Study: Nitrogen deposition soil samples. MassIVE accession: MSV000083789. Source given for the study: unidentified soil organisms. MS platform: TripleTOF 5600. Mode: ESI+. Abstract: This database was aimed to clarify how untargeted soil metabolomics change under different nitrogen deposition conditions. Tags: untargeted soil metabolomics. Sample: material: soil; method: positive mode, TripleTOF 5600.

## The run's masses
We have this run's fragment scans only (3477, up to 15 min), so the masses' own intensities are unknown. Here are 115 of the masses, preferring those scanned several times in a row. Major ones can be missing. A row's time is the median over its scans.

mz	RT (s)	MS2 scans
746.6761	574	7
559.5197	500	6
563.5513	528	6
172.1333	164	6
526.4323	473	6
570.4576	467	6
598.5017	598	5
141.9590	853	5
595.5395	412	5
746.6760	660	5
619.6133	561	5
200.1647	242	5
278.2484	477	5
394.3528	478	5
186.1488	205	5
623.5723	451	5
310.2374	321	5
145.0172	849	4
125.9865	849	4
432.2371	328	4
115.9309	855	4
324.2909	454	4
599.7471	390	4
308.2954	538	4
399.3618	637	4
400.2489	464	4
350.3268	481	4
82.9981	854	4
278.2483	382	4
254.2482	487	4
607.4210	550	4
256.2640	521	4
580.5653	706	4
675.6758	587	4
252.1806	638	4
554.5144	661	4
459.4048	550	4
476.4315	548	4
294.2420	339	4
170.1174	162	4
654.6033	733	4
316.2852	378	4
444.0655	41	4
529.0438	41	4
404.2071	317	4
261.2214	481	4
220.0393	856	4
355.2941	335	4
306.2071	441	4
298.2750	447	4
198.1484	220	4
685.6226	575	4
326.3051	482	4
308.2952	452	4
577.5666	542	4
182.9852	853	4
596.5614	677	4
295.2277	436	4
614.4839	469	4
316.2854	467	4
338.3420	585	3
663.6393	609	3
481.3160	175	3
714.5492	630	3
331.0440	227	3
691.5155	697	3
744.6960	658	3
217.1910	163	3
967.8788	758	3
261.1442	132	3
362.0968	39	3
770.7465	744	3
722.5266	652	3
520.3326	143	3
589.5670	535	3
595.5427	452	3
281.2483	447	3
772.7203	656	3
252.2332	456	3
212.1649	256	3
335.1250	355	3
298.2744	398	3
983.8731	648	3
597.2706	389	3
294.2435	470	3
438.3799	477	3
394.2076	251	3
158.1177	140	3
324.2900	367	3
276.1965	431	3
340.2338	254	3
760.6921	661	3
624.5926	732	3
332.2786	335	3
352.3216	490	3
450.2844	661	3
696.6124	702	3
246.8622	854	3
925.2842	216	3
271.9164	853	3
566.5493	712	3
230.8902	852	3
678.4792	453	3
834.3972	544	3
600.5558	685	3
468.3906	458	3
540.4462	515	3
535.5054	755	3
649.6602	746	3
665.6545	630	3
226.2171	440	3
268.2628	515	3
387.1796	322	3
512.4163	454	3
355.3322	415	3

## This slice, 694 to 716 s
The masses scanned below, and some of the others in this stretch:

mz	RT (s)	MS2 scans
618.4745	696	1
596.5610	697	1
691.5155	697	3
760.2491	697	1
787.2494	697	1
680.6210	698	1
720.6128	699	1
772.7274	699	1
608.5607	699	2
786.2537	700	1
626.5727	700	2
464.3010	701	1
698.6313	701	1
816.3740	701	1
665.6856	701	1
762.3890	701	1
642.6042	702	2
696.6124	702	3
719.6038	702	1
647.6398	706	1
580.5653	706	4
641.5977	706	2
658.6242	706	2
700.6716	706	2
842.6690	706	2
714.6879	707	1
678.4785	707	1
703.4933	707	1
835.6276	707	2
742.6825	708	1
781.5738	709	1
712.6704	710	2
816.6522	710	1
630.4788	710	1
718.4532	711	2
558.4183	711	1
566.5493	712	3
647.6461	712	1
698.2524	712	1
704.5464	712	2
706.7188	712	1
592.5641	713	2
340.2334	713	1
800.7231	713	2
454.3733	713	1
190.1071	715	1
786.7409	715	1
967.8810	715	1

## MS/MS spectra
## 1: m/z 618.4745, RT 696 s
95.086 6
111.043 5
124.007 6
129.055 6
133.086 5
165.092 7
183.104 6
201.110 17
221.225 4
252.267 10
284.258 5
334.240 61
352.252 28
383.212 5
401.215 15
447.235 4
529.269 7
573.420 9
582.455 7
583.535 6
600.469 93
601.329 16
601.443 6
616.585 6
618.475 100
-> Ion formula probably C34H68NO6S+.
Peak assignments: m/z 618.475 C34H68NO6S+ precursor; m/z 600.469 C34H66NO5S+ (loss of H2O); m/z 582.455 C34H64NO4S+ (loss of 2 H2O); m/z 573.420 C32H61O6S+ (loss of C2H7N); m/z 352.252 C17H38NO4S+; m/z 284.258 C17H34NO2+; m/z 252.267 C17H34N+; m/z 221.225 C16H29+; m/z 201.110 C10H17O4+; m/z 165.092 C10H13O2+; m/z 129.055 C6H9O3+; m/z 124.007 C2H6NO3S+; m/z 111.043 C6H7O2+; m/z 95.086 C7H11+
Candidates for C34H67NO6S [M+H]+, with the chance of each: 0.17 CC(C)CCCCCCCC=CCCC(O)CC(=O)NC(CS(=O)(=O)O)C(O)CCCCCCCCCCCC(C)C; 0.10 Flavocristamide A, CC(C)CCCCCCCCCC=CC(O)C(CS(=O)(=O)O)NC(=O)CC(O)CCCCCCCCCCCC(C)C; 0.06 CCCCCCC=CCCC(O)C(=O)NC(CS(=O)(=O)O)C(O)CCCCCCCCCCCCCCCCCCC; 0.67 none of these

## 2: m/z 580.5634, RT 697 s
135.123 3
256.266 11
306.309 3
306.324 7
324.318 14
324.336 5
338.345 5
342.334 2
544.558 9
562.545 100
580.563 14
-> Ion formula C37H74NO3+; adduct and structure open.

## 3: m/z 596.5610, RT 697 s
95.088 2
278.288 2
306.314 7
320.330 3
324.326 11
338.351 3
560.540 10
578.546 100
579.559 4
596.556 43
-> Lipid Cer 37:1;O3 (C37H73NO4, [M+H]+); chains and positions are not fixed.
Peak assignments: m/z 596.556 C37H74NO4+ precursor; m/z 578.546 C37H72NO3+ (loss of H2O); m/z 560.540 C37H70NO2+ (loss of 2 H2O); m/z 324.326 C21H42NO+; m/z 306.314 C21H40N+

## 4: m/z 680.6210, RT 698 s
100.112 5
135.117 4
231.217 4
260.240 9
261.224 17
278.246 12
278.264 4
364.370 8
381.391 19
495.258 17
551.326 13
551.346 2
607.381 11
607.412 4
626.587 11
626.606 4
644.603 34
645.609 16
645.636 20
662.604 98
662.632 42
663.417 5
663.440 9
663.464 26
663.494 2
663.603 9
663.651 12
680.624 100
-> Tentatively the lipid Cer 42:2;O4 (C42H81NO5, [M+H]+).
Peak assignments: m/z 680.624 C42H82NO5+ precursor; m/z 662.604 C42H80NO4+ (loss of H2O); m/z 644.603 C42H78NO3+ (loss of 2 H2O); m/z 626.606 C39H80NO4+ (loss of C3H2O); m/z 626.587 C42H76NO2+ (loss of 3 H2O); m/z 278.246 C18H32NO+; m/z 261.224 C18H29O+; m/z 260.240 C18H30N+; m/z 135.117 C10H15+; m/z 100.112 C6H14N+

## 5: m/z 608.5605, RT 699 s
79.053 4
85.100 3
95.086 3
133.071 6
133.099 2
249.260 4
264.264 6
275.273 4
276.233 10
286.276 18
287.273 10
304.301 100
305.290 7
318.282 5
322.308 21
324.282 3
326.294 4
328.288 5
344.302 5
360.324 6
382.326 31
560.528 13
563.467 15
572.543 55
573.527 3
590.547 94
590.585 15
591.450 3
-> Ion formula C38H74NO4+; adduct and structure open.
Peak assignments: m/z 590.547 C38H72NO3+ (loss of H2O); m/z 572.543 C38H70NO2+ (loss of 2 H2O); m/z 328.288 C19H38NO3+; m/z 322.308 C21H40NO+; m/z 318.282 C21H36NO+; m/z 304.301 C21H38N+; m/z 287.273 C21H35+; m/z 286.276 C17H36NO2+; m/z 276.233 C18H30NO+; m/z 249.260 C18H33+; m/z 79.053 C6H7+

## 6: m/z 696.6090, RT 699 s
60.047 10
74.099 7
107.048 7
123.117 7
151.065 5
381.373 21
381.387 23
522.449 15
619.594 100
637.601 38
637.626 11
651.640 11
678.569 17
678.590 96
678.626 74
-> Ion formula probably C42H82NO6+. A better scan would help confirm this.

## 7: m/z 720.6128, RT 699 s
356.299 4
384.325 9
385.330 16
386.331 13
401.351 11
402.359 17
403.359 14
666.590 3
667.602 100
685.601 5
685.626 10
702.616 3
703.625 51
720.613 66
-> Ion formula probably C42H83NNaO6+. Another ion of the same compound would help confirm this.

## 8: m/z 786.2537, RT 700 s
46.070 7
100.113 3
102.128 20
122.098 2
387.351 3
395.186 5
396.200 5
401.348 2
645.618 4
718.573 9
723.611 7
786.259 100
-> Small ions: 122.098 C8H12N+, 102.128 C6H16N+, 100.113 C6H14N+.

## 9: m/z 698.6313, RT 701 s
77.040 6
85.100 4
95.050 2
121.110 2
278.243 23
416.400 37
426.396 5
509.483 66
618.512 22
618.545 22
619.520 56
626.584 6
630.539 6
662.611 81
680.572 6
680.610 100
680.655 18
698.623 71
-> Ion formula probably C42H84NO6+.

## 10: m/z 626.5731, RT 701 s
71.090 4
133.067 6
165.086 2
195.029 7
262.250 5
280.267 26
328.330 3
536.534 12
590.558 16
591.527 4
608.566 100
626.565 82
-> Candidate ion formulas, none certain: C38H76NO5+ 0.92. If right, neutral C38H75NO5, [M+H]+. Under C38H76NO5+: fragment formulas: 608.566 C38H74NO4+, 133.067 C9H9O+. Losses from the precursor: H2O to 608.566.

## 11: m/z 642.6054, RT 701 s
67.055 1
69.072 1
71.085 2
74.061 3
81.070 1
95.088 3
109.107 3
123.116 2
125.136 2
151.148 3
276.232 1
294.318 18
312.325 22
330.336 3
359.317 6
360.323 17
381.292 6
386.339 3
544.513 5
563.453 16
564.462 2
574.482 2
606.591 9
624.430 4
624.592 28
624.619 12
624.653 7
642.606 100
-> Likely formula C39H79NO5 ([M+H]+, ion C39H80NO5+). Class: Sphingolipids.
Peak assignments: m/z 642.606 C39H80NO5+ precursor; m/z 624.592 C39H78NO4+ (loss of H2O); m/z 544.513 C36H66NO2+; m/z 359.317 C21H43O4+; m/z 330.336 C20H44NO2+; m/z 312.325 C20H42NO+; m/z 294.318 C20H40N+; m/z 276.232 C18H30NO+; m/z 151.148 C11H19+; m/z 123.116 C9H15+; m/z 81.070 C6H9+; m/z 74.061 C3H8NO+; m/z 71.085 C5H11+; m/z 67.055 C5H7+

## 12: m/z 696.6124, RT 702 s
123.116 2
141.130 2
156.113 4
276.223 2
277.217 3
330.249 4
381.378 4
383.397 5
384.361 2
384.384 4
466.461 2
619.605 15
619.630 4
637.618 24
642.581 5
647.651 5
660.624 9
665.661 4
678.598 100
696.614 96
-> Likely inorganic or metal-containing ion.

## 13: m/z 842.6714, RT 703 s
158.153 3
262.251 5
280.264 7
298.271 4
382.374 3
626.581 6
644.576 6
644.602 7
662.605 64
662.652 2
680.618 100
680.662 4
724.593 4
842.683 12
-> Tentatively the lipid HexCer 42:2;O4 (C48H91NO10, [M+H]+).
Peak assignments: m/z 680.618 C42H82NO5+ (loss of C6H10O5); m/z 662.605 C42H80NO4+ (loss of C6H12O6); m/z 644.602 C42H78NO3+ (loss of C6H14O7); m/z 280.264 C18H34NO+

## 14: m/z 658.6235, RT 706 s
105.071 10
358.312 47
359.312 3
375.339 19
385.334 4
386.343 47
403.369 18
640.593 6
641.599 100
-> Ion formula probably C42H80N3O2+.
Peak assignments: m/z 641.599 C42H77N2O2+ (loss of NH3); m/z 403.369 C26H47N2O+; m/z 386.343 C26H44NO+; m/z 375.339 C24H43N2O+; m/z 358.312 C24H40NO+; m/z 105.071 C8H9+
Candidates for C42H76N2O2 [M+NH4]+, with the chance of each: 0.20 CCCCCCCCCCCCCCCCCC(=O)NCc1cccc(CNC(=O)CCCCCCCCCCCCCCC)c1 (in silico); 0.80 none of these

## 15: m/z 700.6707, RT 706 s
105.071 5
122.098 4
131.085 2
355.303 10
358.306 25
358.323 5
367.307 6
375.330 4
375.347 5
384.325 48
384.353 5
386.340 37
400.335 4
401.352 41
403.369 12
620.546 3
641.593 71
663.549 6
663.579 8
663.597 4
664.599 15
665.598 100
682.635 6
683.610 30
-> Losses from the precursor: C3H9N to 641.593. Small ions: 105.071 C8H9+.

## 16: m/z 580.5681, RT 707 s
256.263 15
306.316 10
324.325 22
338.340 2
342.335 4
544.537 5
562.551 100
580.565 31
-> Tentatively the lipid Cer 37:1;O2 (C37H73NO3, [M+H]+).
Peak assignments: m/z 580.565 C37H74NO3+ precursor; m/z 562.551 C37H72NO2+ (loss of H2O); m/z 324.325 C21H42NO+; m/z 306.316 C21H40N+; m/z 256.263 C16H34NO+

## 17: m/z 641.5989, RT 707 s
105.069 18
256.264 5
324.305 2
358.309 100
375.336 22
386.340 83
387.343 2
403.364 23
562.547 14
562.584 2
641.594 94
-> Likely formula C42H76N2O2 ([M+H]+, ion C42H77N2O2+).
Peak assignments: m/z 641.594 C42H77N2O2+ precursor; m/z 386.340 C26H44NO+; m/z 375.336 C24H43N2O+; m/z 358.309 C24H40NO+; m/z 256.264 C16H34NO+; m/z 105.069 C8H9+
Candidates for C42H76N2O2 [M+H]+, with the chance of each: 0.21 CCCCCCCCCCCCCCCCCC(=O)NCc1cccc(CNC(=O)CCCCCCCCCCCCCCC)c1 (in silico); 0.79 none of these

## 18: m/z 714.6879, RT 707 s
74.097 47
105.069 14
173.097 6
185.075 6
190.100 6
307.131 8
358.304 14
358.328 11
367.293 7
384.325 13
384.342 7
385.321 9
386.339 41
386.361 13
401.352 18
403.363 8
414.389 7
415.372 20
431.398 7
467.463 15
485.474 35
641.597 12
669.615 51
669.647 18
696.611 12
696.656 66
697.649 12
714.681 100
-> Candidate ion formulas, none certain: C46H88N3O2+ 0.38. Small ions: 74.097 C4H12N+.

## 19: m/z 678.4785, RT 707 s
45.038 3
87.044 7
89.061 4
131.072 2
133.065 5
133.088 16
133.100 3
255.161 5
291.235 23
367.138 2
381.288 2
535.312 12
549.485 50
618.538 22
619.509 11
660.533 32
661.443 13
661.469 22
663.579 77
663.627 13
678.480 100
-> Small ions: 89.061 C4H9O2+, 87.044 C4H7O2+.

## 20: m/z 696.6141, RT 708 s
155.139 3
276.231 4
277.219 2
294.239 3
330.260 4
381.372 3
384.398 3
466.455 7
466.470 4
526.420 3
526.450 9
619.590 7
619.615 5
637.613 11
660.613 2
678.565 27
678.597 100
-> Ion formula probably C42H82NO6+.

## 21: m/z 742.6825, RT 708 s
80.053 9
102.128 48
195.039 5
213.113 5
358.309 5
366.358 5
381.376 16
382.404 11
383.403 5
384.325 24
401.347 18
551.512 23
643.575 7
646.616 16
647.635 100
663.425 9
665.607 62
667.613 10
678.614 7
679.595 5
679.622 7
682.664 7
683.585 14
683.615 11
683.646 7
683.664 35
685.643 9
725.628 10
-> Candidate ion formulas, none certain: C47H88N3O3+ 0.44. Losses from the precursor: C3H9N to 683.615. Small ions: 102.128 C6H16N+.

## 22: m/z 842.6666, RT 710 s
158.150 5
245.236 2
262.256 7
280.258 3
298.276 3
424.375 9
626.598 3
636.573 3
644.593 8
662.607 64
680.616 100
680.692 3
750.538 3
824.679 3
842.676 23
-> Tentatively the lipid HexCer 42:2;O4 (C48H91NO10, [M+H]+).
Peak assignments: m/z 842.676 C48H92NO10+ precursor; m/z 680.616 C42H82NO5+ (loss of C6H10O5); m/z 662.607 C42H80NO4+ (loss of C6H12O6); m/z 644.593 C42H78NO3+ (loss of C6H14O7); m/z 424.375 C26H50NO3+

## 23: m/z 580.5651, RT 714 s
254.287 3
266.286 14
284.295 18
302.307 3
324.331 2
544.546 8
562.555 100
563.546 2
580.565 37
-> Likely formula C37H73NO3 ([M+H]+, ion C37H74NO3+). Class: Sphingolipids.
Peak assignments: m/z 580.565 C37H74NO3+ precursor; m/z 562.555 C37H72NO2+ (loss of H2O); m/z 544.546 C37H70NO+ (loss of 2 H2O); m/z 284.295 C18H38NO+; m/z 266.286 C18H36N+

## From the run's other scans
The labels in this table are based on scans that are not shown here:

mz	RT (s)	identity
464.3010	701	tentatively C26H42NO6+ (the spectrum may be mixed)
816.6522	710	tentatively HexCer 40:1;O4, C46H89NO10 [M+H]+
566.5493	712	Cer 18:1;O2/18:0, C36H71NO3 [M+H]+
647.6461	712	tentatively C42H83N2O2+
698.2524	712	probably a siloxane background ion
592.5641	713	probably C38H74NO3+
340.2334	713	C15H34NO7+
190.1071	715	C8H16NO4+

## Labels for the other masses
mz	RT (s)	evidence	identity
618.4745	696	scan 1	tentatively C34H68NO6S+
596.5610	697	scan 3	Cer 37:1;O3, C37H73NO4 [M+H]+
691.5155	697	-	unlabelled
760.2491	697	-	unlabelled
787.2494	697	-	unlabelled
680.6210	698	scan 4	tentatively Cer 42:2;O4, C42H81NO5 [M+H]+
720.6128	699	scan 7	tentatively C42H83NNaO6+
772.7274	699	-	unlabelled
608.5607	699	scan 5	C38H74NO4+
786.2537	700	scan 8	unlabelled
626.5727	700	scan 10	unlabelled
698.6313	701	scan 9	tentatively C42H84NO6+
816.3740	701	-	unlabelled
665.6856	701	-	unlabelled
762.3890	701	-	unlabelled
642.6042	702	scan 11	probably C39H79NO5 [M+H]+
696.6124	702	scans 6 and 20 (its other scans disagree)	tentatively C42H82NO6+
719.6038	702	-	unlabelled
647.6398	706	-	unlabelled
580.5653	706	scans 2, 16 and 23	tentatively Cer 37:1;O2, C37H73NO3 [M+H]+
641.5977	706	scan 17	probably C42H76N2O2 [M+H]+
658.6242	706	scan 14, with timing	probably [M+NH4]+ of the molecule that gives 641.5977 (C42H76N2O2)
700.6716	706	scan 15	unlabelled
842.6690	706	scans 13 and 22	tentatively HexCer 42:2;O4, C48H91NO10 [M+H]+
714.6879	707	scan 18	unlabelled
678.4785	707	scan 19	unlabelled
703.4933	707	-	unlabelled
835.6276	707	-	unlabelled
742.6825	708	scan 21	unlabelled
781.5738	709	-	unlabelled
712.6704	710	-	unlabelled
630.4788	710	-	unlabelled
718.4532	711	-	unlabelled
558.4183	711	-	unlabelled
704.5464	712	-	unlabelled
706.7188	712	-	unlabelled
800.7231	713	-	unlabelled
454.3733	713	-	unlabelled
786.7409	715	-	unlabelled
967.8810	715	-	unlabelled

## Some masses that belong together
- At 706 s, 2 masses probably come from one molecule, C42H76N2O2: 641.5977 [M+H]+ and 658.6242 [M+NH4]+.